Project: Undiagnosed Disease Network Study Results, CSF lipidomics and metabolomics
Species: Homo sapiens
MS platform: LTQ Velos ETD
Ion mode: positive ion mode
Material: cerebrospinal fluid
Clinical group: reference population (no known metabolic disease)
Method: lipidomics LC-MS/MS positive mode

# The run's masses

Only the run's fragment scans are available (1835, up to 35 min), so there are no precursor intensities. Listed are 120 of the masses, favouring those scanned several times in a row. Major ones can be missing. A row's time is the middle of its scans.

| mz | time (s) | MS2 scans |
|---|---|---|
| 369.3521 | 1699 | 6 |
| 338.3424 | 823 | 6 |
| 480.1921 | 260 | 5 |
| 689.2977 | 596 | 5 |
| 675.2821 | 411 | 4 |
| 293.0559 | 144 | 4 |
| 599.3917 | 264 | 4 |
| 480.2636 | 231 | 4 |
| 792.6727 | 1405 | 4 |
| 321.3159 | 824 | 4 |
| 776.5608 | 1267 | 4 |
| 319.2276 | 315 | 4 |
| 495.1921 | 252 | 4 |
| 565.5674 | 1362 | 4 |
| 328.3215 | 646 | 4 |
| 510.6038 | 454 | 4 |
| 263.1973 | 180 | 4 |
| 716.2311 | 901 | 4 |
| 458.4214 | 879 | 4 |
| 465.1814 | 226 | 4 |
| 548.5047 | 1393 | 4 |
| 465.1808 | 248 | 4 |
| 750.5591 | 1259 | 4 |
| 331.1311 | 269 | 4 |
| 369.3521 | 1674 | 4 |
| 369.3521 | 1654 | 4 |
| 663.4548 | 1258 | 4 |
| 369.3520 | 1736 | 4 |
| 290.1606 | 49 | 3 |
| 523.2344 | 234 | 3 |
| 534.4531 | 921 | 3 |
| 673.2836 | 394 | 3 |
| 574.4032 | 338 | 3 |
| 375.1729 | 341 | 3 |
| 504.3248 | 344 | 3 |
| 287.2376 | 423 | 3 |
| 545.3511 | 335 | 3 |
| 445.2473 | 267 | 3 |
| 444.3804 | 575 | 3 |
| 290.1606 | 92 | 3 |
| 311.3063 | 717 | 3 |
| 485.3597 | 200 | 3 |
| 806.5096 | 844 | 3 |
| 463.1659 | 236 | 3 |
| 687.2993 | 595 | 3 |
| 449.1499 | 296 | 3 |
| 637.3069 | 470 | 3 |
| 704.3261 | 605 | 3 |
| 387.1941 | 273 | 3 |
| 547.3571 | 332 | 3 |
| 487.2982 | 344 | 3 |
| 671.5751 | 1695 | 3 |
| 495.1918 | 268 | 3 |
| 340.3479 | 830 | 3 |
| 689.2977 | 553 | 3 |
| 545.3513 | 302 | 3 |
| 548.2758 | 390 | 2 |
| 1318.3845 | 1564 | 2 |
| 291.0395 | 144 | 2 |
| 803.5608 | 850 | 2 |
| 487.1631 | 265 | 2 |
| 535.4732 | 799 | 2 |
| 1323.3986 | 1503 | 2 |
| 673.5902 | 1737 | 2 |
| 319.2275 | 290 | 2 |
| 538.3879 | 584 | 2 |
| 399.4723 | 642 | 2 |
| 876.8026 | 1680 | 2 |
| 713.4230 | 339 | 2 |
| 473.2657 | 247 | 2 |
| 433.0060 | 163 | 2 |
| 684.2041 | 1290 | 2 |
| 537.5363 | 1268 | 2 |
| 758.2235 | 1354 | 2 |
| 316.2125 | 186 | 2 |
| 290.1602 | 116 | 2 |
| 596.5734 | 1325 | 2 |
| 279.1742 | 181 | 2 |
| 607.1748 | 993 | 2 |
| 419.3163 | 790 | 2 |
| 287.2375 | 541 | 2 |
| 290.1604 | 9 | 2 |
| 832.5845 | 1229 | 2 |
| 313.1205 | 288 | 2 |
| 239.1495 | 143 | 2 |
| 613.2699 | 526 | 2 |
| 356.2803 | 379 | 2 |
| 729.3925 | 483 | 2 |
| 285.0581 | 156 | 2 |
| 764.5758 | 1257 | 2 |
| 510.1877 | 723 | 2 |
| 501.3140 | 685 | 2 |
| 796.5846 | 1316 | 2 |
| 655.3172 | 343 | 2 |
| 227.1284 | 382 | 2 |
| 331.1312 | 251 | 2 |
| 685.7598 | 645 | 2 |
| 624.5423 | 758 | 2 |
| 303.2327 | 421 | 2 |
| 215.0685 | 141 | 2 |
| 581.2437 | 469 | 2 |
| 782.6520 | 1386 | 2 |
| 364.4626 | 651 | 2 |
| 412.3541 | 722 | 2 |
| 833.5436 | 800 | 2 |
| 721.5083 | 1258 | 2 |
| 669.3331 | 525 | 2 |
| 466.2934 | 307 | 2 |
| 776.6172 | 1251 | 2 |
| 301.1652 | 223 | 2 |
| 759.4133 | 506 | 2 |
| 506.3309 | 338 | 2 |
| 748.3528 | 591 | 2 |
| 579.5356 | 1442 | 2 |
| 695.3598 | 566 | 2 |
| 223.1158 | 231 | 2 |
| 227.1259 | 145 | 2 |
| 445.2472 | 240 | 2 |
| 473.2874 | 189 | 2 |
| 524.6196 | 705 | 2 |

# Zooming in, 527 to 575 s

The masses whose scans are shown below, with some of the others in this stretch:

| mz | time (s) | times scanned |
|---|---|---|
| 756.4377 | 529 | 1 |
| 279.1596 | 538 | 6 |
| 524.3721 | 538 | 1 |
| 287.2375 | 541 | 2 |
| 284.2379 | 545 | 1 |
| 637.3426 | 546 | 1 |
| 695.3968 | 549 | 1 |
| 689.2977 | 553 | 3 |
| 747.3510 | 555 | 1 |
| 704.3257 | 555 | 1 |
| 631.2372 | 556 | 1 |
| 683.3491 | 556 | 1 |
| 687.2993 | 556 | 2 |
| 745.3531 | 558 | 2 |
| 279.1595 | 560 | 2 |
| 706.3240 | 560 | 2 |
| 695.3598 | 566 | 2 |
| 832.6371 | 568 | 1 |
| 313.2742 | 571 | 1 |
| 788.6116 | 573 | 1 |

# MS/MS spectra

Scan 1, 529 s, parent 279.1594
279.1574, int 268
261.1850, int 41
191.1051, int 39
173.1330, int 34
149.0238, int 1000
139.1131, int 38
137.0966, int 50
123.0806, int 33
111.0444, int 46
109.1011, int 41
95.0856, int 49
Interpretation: C16H23O4+; most likely C16H22O4 as [M+H]+. No structure assigned. Likely class: Benzene and substituted derivatives.
Peaks:
  m/z 95.0856 C7H11+
  m/z 109.1011 C8H13+
  m/z 111.0444 C6H7O2+
  m/z 137.0966 C9H13O+
  m/z 149.0238 C8H5O3+
  m/z 279.1574 C16H23O4+ (precursor)

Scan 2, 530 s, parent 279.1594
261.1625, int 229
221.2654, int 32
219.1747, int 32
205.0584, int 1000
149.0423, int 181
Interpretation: Ion formula C16H23O4+; adduct and structure open. This scan alone may not settle the call. Much of the strong signal is not assigned to this ion.

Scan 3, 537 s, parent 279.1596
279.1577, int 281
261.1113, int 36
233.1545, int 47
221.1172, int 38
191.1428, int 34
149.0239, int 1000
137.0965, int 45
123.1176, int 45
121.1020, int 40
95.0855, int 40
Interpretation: C16H23O4+; most likely C16H22O4 as [M+H]+. No structure assigned. Likely class: Benzene and substituted derivatives.
Peaks:
  m/z 95.0855 C7H11+
  m/z 123.1176 C9H15+
  m/z 137.0965 C9H13O+
  m/z 149.0239 C8H5O3+
  m/z 233.1545 C15H21O2+
  m/z 279.1577 C16H23O4+ (precursor)

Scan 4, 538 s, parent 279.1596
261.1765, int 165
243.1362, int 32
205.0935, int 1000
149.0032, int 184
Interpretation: Ion formula C16H23O4+; adduct and structure open. This scan alone may not settle the call. Much of the strong signal is not assigned to this ion.

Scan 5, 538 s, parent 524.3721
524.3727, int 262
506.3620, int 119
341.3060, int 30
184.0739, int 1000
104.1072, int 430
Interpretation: Level 3: LPC 18:0 | C26H54NO7P | [M+H]+.
Peaks:
  m/z 104.1072 C5H14NO+
  m/z 184.0739 C5H15NO4P+
  m/z 506.3620 C26H53NO6P+
  m/z 524.3727 C26H55NO7P+ (precursor)

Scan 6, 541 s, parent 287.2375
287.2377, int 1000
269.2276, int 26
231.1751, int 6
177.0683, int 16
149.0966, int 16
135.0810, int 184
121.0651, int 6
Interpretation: Ion formula probably C20H31O+.
Peaks:
  m/z 135.0810 C9H11O+
  m/z 149.0966 C10H13O+
  m/z 269.2276 C20H29+
  m/z 287.2377 C20H31O+ (precursor)

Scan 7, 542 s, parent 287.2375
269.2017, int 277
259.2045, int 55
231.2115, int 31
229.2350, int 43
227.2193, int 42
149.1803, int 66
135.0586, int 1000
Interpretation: Ion formula probably C20H31O+. This scan alone may not settle the call.

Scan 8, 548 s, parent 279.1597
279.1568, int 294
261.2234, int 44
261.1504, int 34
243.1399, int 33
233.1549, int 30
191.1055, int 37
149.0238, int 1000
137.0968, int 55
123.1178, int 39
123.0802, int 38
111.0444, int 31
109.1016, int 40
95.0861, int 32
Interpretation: C16H23O4+; most likely C16H22O4 as [M+H]+. No structure assigned. Likely class: Benzene and substituted derivatives.
Peaks:
  m/z 109.1016 C8H13+
  m/z 137.0968 C9H13O+
  m/z 149.0238 C8H5O3+
  m/z 279.1568 C16H23O4+ (precursor)

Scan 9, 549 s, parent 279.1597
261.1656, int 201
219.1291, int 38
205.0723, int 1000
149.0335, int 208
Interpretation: Ion formula C16H23O4+; adduct and structure open. This scan alone may not settle the call. Much of the strong signal is not assigned to this ion.

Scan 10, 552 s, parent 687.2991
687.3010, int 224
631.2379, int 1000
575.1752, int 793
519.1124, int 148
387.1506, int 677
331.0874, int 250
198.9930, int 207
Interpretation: Mass differences fit C4H8 to 631.2379. Formula candidates: C29H52O16P+, score 0.23.

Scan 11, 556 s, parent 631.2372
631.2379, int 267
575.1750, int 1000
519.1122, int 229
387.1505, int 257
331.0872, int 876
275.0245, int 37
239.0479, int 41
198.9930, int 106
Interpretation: Mass differences fit C4H8 to 575.1750. Formula candidates: C25H44O16P+, score 0.21.

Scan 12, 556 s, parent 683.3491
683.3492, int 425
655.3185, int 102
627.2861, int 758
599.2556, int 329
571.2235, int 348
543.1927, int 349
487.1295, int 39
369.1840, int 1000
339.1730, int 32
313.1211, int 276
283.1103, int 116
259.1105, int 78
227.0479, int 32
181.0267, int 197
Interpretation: Ion formula probably C35H57O9P2+. This ion alone may not settle the call.
Peaks:
  m/z 181.0267 C5H10O5P+
  m/z 543.1927 C25H37O9P2+
  m/z 571.2235 C27H41O9P2+
  m/z 599.2556 C29H45O9P2+
  m/z 627.2861 C31H49O9P2+
  m/z 655.3185 C33H53O9P2+
  m/z 683.3492 C35H57O9P2+ (precursor)

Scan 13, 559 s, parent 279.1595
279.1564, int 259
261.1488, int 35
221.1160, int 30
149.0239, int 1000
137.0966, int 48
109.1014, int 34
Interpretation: Tentatively Dibutyl phthalate, CCCCOC(=O)c1ccccc1C(=O)OCCCC or a related isomer (C16H22O4, [M+H]+). Likely class: Benzene and substituted derivatives.
Peaks:
  m/z 137.0966 C9H13O+
  m/z 149.0239 C8H5O3+
  m/z 279.1564 C16H23O4+ (precursor)

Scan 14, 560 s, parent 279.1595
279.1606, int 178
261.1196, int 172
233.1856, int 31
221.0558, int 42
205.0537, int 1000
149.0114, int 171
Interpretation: Ion formula C16H23O4+; adduct and structure open. This scan alone may not settle the call. Much of the strong signal is not assigned to this ion.

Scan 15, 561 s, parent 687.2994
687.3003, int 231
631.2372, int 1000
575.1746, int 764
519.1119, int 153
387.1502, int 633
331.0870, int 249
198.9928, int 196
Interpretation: Mass differences fit C4H8 to 631.2372. Formula candidates: C29H52O16P+, score 0.19.

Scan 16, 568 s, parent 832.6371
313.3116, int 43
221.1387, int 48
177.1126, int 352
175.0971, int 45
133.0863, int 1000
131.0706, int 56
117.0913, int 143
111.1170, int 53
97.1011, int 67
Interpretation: Tentatively CCCCCCCCCCCCCCCCOCCOCCOCCOCCOCCOCCOCCOCCOCCOCCOCCOCCOCCO or a related isomer (C42H86O14, [M+NH4]+). Likely class: Organooxygen compounds.
Peaks:
  m/z 97.1011 C7H13+
  m/z 111.1170 C8H15+
  m/z 117.0913 C6H13O2+
  m/z 131.0706 C6H11O3+
  m/z 133.0863 C6H13O3+
  m/z 175.0971 C8H15O4+
  m/z 177.1126 C8H17O4+
  m/z 221.1387 C10H21O5+
  m/z 313.3116 C20H41O2+

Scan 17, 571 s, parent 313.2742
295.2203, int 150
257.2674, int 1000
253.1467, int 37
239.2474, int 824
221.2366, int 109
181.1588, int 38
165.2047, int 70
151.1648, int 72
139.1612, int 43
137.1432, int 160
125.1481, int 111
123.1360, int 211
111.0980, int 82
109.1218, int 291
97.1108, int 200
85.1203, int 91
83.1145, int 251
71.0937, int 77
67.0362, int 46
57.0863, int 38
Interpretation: Ion formula C19H37O3+; adduct and structure open. This scan alone may not settle the call.

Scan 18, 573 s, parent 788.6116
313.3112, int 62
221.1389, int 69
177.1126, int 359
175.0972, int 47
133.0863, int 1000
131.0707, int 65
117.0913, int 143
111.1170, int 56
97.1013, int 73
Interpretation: Tentatively CCCCCCCCCCCCCCCCOCCOCCOCCOCCOCCOCCOCCOCCOCCOCCOCCOCCO or a related isomer (C40H82O13, [M+NH4]+). Likely class: Organooxygen compounds.
Peaks:
  m/z 97.1013 C7H13+
  m/z 111.1170 C8H15+
  m/z 117.0913 C6H13O2+
  m/z 131.0707 C6H11O3+
  m/z 133.0863 C6H13O3+
  m/z 175.0972 C8H15O4+
  m/z 177.1126 C8H17O4+
  m/z 221.1389 C10H21O5+
  m/z 313.3112 C20H41O2+

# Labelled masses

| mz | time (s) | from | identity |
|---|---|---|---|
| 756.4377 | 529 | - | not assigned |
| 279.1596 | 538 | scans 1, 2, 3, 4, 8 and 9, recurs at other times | probably C16H22O4 [M+H]+ (perhaps background, or a peak's tail) |
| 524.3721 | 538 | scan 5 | LPC 18:0, C26H54NO7P [M+H]+ |
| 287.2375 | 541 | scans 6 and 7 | tentatively C20H31O+ |
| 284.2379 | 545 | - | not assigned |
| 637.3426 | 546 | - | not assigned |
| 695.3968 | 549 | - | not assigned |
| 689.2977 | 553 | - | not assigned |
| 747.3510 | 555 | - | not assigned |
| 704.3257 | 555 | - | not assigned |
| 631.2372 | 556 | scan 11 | not assigned |
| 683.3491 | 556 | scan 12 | tentatively C35H57O9P2+ |
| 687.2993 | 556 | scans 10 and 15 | not assigned |
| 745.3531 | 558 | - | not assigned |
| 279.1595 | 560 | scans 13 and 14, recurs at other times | tentatively Dibutyl phthalate or an isomer, C16H22O4 [M+H]+, usually a lab contaminant (perhaps background, or a peak's tail) |
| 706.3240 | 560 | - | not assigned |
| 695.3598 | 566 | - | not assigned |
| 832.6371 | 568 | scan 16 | tentatively CCCCCCCCCCCCCCCCOCCOCCOCCOCCOCCOCCOCCOCCOCCOCCOCCOCCOCCO or an isomer, C42H86O14 [M+NH4]+, usually a lab contaminant |
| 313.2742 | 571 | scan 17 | probably C19H37O3+ |
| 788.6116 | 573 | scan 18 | tentatively CCCCCCCCCCCCCCCCOCCOCCOCCOCCOCCOCCOCCOCCOCCOCCOCCOCCO or an isomer, C40H82O13 [M+NH4]+, usually a lab contaminant |